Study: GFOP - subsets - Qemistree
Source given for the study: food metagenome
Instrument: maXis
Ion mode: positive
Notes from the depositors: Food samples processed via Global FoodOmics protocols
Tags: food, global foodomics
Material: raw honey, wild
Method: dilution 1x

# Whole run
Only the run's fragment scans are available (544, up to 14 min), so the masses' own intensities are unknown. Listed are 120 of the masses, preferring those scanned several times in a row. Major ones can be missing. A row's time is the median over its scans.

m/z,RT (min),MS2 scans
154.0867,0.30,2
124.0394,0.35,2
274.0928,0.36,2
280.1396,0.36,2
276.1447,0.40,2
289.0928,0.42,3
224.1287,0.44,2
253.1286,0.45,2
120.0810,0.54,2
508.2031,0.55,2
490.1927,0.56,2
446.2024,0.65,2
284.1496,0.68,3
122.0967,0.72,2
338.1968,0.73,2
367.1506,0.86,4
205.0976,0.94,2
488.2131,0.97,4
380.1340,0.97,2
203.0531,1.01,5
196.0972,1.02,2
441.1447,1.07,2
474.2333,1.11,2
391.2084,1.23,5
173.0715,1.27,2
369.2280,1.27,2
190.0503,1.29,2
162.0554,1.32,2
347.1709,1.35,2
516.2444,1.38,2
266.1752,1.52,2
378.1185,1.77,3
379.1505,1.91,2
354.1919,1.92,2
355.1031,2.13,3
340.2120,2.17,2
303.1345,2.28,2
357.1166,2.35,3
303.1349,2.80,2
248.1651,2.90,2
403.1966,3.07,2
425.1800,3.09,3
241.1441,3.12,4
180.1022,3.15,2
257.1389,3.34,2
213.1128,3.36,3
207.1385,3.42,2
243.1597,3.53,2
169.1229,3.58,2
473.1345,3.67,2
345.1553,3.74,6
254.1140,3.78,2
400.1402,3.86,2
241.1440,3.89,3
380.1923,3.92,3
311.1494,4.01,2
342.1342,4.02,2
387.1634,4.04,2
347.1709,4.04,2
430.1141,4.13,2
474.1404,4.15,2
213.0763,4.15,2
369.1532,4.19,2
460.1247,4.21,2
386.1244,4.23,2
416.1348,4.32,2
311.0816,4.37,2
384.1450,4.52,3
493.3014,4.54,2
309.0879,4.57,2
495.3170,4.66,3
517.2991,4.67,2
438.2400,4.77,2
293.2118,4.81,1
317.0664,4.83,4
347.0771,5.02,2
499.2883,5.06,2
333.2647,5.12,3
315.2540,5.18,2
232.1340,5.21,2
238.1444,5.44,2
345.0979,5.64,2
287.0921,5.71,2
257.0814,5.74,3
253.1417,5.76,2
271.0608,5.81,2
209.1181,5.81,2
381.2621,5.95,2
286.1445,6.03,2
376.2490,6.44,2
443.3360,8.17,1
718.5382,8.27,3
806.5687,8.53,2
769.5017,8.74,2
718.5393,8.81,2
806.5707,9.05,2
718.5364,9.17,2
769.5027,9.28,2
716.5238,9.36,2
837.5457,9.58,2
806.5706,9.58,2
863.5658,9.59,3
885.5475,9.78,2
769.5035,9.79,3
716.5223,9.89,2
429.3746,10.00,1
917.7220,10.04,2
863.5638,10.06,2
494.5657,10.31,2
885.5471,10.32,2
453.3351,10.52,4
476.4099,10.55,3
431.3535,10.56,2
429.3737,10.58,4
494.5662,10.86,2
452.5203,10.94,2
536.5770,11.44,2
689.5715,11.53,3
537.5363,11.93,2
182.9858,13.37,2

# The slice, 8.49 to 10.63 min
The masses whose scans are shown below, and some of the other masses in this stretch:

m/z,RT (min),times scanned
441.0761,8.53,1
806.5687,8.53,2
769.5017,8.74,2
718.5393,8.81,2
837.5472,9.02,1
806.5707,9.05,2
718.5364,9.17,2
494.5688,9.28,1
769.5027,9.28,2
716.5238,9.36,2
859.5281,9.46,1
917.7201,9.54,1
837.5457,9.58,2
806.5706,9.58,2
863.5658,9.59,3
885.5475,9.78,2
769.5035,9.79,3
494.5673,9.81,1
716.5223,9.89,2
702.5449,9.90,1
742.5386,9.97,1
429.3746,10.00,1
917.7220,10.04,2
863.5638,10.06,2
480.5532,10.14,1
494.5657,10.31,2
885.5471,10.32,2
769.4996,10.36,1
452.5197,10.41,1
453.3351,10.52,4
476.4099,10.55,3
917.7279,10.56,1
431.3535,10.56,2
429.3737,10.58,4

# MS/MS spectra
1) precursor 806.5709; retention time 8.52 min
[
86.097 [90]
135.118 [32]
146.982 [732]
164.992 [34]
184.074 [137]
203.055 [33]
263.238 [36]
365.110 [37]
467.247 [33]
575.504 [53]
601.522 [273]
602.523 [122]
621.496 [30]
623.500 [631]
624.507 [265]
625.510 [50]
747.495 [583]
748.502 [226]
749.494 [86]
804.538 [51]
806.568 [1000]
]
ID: Ion formula probably C44H82NNaO8P+. Estimated probability 0.74. Likely class: Glycerophospholipids.
Fragment ions:
- 806.568 C44H82NNaO8P+ (precursor)
- 748.502 C41H74NaO8P+•
- 747.495 C41H73NaO8P+ loss of C3H9N
- 601.522 C39H69O4+
- 575.504 C37H67O4+
- 263.238 C18H31O+
- 164.992 C2H7NaO5P+
- 146.982 C2H5NaO4P+
- 135.118 C10H15+
- 86.097 C5H12N+

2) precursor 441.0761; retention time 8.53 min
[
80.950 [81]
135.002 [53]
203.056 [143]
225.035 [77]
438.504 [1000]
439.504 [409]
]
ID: Likely inorganic or metal-containing ion. Estimated probability 0.80.

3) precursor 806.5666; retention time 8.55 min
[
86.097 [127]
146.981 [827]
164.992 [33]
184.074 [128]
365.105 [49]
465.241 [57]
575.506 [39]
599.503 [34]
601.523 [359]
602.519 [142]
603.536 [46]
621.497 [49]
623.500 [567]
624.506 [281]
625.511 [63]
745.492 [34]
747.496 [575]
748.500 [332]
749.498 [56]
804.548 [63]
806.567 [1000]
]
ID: Ion formula probably C44H82NNaO8P+. Estimated probability 0.74. Likely class: Glycerophospholipids.
Fragment ions:
- 806.567 C44H82NNaO8P+ (precursor)
- 747.496 C41H73NaO8P+ loss of C3H9N
- 603.536 C39H71O4+
- 601.523 C42H67NO+•
- 575.506 C37H67O4+
- 164.992 C2H7NaO5P+
- 86.097 C5H12N+

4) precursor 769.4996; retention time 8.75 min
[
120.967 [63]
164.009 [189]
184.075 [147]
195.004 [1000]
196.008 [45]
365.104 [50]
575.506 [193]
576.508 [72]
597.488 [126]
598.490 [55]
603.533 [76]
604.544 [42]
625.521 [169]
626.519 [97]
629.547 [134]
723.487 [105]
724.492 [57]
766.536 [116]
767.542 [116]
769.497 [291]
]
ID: Ion formula probably C40H75NaO10P+. This scan alone may not settle the call.

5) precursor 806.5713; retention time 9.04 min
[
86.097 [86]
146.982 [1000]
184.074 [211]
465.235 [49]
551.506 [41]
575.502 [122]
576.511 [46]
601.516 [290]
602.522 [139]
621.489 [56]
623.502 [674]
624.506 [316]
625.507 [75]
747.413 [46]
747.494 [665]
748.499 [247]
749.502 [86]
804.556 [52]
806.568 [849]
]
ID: Ion formula probably C44H82NNaO8P+. Estimated probability 0.74. Likely class: Glycerophospholipids.
Fragment ions:
- 806.568 C44H82NNaO8P+ (precursor)
- 747.494 C41H73NaO8P+ loss of C3H9N
- 621.489 C41H65O4+
- 601.516 C37H70NaO4+
- 575.502 C35H68NaO4+
- 551.506 C35H67O4+
- 146.982 C2H5NaO4P+
- 86.097 C5H12N+

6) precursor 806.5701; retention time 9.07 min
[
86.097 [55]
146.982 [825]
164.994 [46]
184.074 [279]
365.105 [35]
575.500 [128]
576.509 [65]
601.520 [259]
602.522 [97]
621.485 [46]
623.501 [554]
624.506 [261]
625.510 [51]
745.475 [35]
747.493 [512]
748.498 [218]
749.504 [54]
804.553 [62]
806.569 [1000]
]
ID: Ion formula probably C44H82NNaO8P+. Estimated probability 0.74. Likely class: Glycerophospholipids.
Fragment ions:
- 806.569 C44H82NNaO8P+ (precursor)
- 747.493 C41H73NaO8P+ loss of C3H9N
- 601.520 C39H69O4+
- 575.500 C35H68NaO4+
- 146.982 C2H5NaO4P+
- 86.097 C5H12N+

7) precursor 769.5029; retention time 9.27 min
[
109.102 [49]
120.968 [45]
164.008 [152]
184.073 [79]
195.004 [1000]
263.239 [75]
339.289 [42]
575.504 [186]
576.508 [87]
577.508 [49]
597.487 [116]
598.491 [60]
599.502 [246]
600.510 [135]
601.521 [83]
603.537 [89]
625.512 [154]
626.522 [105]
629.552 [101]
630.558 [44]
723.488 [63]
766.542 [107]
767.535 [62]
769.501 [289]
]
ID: Ion formula probably C40H75NaO10P+. This scan alone may not settle the call. Estimated probability 0.73.
Fragment ions:
- 769.501 C40H75NaO10P+ (precursor)
- 603.537 C39H71O4+
- 601.521 C39H69O4+
- 599.502 C37H68NaO4+
- 339.289 C21H39O3+
- 195.004 C3H9NaO6P+
- 164.008 C6H5NaO4+•
- 120.968 C2H2O4P+
- 109.102 C8H13+

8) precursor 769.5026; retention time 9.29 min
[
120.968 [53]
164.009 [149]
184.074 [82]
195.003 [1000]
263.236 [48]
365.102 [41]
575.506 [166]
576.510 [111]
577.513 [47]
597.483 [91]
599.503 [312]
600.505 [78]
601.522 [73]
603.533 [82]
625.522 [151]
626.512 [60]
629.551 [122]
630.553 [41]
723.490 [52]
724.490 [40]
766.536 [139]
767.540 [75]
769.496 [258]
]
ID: Likely formula C40H75O10P ([M+Na]+, ion C40H75NaO10P+). This scan alone may not settle the call. Estimated probability 0.73.
Fragment ions:
- 769.496 C40H75NaO10P+ (precursor)
- 603.533 C37H72NaO4+
- 601.522 C39H69O4+
- 575.506 C37H67O4+
- 195.003 C3H9NaO6P+
- 164.009 C6H5NaO4+•
- 120.968 C2H2O4P+

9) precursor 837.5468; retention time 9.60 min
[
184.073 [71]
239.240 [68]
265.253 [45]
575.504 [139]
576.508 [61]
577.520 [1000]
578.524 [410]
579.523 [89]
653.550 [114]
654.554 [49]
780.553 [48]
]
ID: Ion formula probably C46H79NO10P+. The selected precursor is its M+1 isotope peak. Estimated probability 0.52.

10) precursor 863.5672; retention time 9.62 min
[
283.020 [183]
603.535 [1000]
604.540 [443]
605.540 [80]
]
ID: Probably PI 36:2, C45H83O13P, as [M+H]+. Another ion of the same compound would help confirm this. Estimated probability 0.81.
Fragment ions:
- 603.535 C39H71O4+

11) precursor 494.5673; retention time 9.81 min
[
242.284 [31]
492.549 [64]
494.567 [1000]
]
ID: The ion is C34H72N+.

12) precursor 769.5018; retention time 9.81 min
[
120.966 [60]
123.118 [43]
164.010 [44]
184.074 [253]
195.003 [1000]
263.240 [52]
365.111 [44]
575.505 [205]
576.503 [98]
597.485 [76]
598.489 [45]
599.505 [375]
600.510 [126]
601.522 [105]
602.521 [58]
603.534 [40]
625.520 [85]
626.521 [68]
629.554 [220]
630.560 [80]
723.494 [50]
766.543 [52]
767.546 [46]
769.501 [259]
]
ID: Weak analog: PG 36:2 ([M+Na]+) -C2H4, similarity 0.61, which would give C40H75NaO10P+.

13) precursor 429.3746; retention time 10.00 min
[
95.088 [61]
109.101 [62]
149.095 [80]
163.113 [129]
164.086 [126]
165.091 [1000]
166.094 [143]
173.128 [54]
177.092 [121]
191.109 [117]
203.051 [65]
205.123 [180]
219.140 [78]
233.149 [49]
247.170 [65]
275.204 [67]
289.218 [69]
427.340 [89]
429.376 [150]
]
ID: Ion formula probably C29H49O2+. Estimated probability 0.89. Likely class: Prenol lipids. This scan alone may not settle the call.
Ranked candidates for C29H48O2 [M+H]+:
- 0.21 Cc1c(C)c2c(c(C)c1O)CCC(C)(C=CCC(C)CCCC(C)CCCC(C)C)O2
- 0.79 none of these
Fragment ions:
- 429.376 C29H49O2+ (precursor)
- 247.170 C16H23O2+
- 205.123 C13H17O2+
- 177.092 C11H13O2+
- 165.091 C10H13O2+
- 163.113 C11H15O+
- 109.101 C8H13+

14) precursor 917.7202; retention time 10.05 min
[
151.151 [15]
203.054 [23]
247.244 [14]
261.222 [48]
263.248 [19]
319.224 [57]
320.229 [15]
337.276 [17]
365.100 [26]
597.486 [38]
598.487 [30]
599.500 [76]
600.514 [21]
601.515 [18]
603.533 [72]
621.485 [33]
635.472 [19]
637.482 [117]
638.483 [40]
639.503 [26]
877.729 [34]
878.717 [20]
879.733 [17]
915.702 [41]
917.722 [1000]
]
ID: Ion formula probably C57H98NaO7+.
Fragment ions:
- 917.722 C57H98NaO7+ (precursor)
- 621.485 C39H66NaO4+
- 603.533 C37H72NaO4+
- 600.514 C39H68O4+•
- 599.500 C37H68NaO4+
- 597.486 C37H66NaO4+
- 261.222 C18H29O+

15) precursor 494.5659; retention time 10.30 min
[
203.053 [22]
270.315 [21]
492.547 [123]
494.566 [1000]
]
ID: Ion formula probably C34H72N+. This scan alone may not settle the call.

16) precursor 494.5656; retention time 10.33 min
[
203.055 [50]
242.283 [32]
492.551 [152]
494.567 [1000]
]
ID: Ion formula probably C34H72N+. This scan alone may not settle the call.

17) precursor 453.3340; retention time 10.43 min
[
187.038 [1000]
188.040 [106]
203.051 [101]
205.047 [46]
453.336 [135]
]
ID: Ion formula probably C28H46NaO3+. Estimated probability 0.58.
Ranked candidates for C28H46O3 [M+Na]+:
- 0.11 Cc1c(O)cc2c(c1C=O)OC(C)(CCCC(C)CCCC(C)CCCC(C)C)CC2
- 0.10 Cc1cc(O)c(C=O)c2c1OC(C)(CCCC(C)CCCC(C)CCCC(C)C)CC2
- 0.06 CC(=O)c1c(O)ccc2c1OC(C)(CCCC(C)CCCC(C)CCCC(C)C)CC2
- 0.04 CC(=O)c1cc2c(cc1O)OC(C)(CCCC(C)CCCC(C)CCCC(C)C)CC2
- 0.69 none of these
Fragment ions:
- 453.336 C28H46NaO3+ (precursor)
- 187.038 C9H8NaO3+

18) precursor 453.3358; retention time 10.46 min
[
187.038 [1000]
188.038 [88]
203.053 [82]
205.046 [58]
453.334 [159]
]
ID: Ion formula probably C28H46NaO3+. Estimated probability 0.58.
Ranked candidates for C28H46O3 [M+Na]+:
- 0.11 Cc1c(O)cc2c(c1C=O)OC(C)(CCCC(C)CCCC(C)CCCC(C)C)CC2
- 0.10 Cc1cc(O)c(C=O)c2c1OC(C)(CCCC(C)CCCC(C)CCCC(C)C)CC2
- 0.06 CC(=O)c1c(O)ccc2c1OC(C)(CCCC(C)CCCC(C)CCCC(C)C)CC2
- 0.04 CC(=O)c1cc2c(cc1O)OC(C)(CCCC(C)CCCC(C)CCCC(C)C)CC2
- 0.69 none of these
Fragment ions:
- 453.334 C28H46NaO3+ (precursor)
- 187.038 C9H8NaO3+

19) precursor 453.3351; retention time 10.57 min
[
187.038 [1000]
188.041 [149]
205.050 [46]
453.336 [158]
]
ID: Ion formula probably C28H46NaO3+. Estimated probability 0.58.
Ranked candidates for C28H46O3 [M+Na]+:
- 0.11 Cc1c(O)cc2c(c1C=O)OC(C)(CCCC(C)CCCC(C)CCCC(C)C)CC2
- 0.10 Cc1cc(O)c(C=O)c2c1OC(C)(CCCC(C)CCCC(C)CCCC(C)C)CC2
- 0.06 CC(=O)c1c(O)ccc2c1OC(C)(CCCC(C)CCCC(C)CCCC(C)C)CC2
- 0.04 CC(=O)c1cc2c(cc1O)OC(C)(CCCC(C)CCCC(C)CCCC(C)C)CC2
- 0.69 none of these
Fragment ions:
- 453.336 C28H46NaO3+ (precursor)
- 187.038 C9H8NaO3+

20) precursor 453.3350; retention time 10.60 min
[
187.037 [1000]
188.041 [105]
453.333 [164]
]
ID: Ion formula probably C28H46NaO3+. Estimated probability 0.58.
Ranked candidates for C28H46O3 [M+Na]+:
- 0.11 Cc1c(O)cc2c(c1C=O)OC(C)(CCCC(C)CCCC(C)CCCC(C)C)CC2
- 0.10 Cc1cc(O)c(C=O)c2c1OC(C)(CCCC(C)CCCC(C)CCCC(C)C)CC2
- 0.06 CC(=O)c1c(O)ccc2c1OC(C)(CCCC(C)CCCC(C)CCCC(C)C)CC2
- 0.04 CC(=O)c1cc2c(cc1O)OC(C)(CCCC(C)CCCC(C)CCCC(C)C)CC2
- 0.69 none of these
Fragment ions:
- 453.333 C28H46NaO3+ (precursor)
- 187.037 C9H8NaO3+

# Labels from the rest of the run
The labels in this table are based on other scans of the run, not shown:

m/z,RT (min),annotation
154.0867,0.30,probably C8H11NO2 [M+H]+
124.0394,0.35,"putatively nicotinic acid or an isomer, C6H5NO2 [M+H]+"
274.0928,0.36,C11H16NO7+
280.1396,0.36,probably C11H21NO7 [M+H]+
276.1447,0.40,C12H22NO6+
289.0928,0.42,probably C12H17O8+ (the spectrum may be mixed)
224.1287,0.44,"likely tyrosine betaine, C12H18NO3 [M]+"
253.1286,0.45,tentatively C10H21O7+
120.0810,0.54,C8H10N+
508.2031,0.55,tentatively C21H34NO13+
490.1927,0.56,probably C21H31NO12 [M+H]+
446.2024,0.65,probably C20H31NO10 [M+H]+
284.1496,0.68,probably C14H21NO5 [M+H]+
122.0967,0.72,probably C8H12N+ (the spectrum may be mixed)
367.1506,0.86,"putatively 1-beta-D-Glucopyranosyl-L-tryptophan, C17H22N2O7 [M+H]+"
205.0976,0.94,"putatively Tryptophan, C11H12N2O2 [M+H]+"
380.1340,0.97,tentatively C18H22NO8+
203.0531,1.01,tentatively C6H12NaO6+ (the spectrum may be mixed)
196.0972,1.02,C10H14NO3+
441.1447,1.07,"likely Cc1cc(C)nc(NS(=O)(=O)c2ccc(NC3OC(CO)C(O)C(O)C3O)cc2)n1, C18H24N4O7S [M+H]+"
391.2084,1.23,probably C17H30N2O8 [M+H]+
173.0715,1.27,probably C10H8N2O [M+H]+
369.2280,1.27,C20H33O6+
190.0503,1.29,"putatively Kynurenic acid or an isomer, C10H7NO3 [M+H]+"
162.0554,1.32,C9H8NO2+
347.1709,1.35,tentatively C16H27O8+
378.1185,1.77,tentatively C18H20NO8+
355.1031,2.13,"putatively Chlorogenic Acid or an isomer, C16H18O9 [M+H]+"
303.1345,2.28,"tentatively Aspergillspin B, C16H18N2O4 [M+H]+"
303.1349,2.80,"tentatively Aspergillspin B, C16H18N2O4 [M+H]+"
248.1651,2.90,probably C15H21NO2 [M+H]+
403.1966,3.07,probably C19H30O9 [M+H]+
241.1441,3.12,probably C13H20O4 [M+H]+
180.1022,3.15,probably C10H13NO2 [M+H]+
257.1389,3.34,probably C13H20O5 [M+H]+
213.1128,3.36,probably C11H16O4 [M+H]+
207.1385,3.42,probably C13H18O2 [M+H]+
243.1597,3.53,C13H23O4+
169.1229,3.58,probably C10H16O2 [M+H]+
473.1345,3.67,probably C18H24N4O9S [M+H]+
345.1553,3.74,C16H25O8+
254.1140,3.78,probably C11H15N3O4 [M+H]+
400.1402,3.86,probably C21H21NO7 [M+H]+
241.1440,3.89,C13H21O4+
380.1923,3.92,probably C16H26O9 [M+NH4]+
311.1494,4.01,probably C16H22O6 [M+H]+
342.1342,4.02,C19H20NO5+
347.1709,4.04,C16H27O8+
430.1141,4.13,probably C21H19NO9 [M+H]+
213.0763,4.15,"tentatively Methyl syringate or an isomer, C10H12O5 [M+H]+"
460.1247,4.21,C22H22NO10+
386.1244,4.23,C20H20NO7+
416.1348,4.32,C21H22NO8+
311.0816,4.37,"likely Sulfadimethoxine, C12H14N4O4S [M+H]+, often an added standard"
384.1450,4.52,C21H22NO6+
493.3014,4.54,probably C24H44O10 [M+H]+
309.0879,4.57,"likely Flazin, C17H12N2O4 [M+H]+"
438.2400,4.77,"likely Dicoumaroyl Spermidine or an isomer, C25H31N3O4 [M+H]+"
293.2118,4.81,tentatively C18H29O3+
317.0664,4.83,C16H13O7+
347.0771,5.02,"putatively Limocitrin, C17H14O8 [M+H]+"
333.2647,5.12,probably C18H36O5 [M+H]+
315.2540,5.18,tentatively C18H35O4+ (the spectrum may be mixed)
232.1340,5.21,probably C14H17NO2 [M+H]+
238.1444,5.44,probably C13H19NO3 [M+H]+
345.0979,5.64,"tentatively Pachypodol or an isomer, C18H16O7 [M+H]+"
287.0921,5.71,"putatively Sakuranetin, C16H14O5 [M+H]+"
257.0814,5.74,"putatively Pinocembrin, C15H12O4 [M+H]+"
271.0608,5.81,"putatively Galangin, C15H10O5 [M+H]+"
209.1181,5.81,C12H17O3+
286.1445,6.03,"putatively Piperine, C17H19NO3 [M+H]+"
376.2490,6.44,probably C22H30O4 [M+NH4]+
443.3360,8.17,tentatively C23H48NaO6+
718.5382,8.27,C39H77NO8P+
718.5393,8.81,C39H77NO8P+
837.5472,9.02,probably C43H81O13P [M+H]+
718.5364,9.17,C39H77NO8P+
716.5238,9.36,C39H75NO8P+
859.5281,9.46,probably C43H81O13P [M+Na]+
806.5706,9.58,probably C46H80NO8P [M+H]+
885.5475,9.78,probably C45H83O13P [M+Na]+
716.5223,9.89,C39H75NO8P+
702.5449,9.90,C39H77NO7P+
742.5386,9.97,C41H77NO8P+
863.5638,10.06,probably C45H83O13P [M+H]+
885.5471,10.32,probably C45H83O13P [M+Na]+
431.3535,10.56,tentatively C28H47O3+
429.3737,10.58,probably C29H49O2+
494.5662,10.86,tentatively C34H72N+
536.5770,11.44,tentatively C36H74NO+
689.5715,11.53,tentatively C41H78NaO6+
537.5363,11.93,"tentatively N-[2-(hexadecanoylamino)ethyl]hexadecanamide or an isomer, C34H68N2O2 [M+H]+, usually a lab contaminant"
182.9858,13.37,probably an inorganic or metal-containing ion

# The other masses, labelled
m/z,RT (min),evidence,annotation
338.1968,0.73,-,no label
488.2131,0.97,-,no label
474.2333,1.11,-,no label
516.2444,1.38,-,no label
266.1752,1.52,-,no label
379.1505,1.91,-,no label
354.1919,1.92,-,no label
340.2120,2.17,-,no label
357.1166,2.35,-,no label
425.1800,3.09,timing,probably [M+Na]+ of the molecule that gives 403.1966 (C19H30O9)
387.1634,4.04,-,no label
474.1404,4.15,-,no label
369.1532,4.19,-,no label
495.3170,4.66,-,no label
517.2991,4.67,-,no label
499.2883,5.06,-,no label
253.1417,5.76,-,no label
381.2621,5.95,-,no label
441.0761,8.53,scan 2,probably an inorganic or metal-containing ion
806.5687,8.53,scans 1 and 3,tentatively C44H82NNaO8P+
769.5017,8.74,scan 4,tentatively C40H75NaO10P+
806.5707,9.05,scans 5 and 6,tentatively C44H82NNaO8P+
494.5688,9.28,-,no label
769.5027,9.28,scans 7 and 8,probably C40H75O10P [M+Na]+
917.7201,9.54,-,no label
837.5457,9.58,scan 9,perhaps an isotope peak of C46H79NO10P+
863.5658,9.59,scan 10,"likely PI 36:2, C45H83O13P [M+H]+"
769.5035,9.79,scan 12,no label
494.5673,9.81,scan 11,probably C34H72N+
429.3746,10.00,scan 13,tentatively C29H49O2+
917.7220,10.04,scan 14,tentatively C57H98NaO7+
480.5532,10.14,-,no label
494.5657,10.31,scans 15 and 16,tentatively C34H72N+
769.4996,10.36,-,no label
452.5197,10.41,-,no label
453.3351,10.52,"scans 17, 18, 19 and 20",tentatively C28H46NaO3+
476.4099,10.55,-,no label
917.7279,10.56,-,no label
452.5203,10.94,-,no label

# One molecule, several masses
- At 3.07 min, 2 masses probably come from one molecule, C19H30O9: 403.1966 [M+H]+ and 425.1800 [M+Na]+.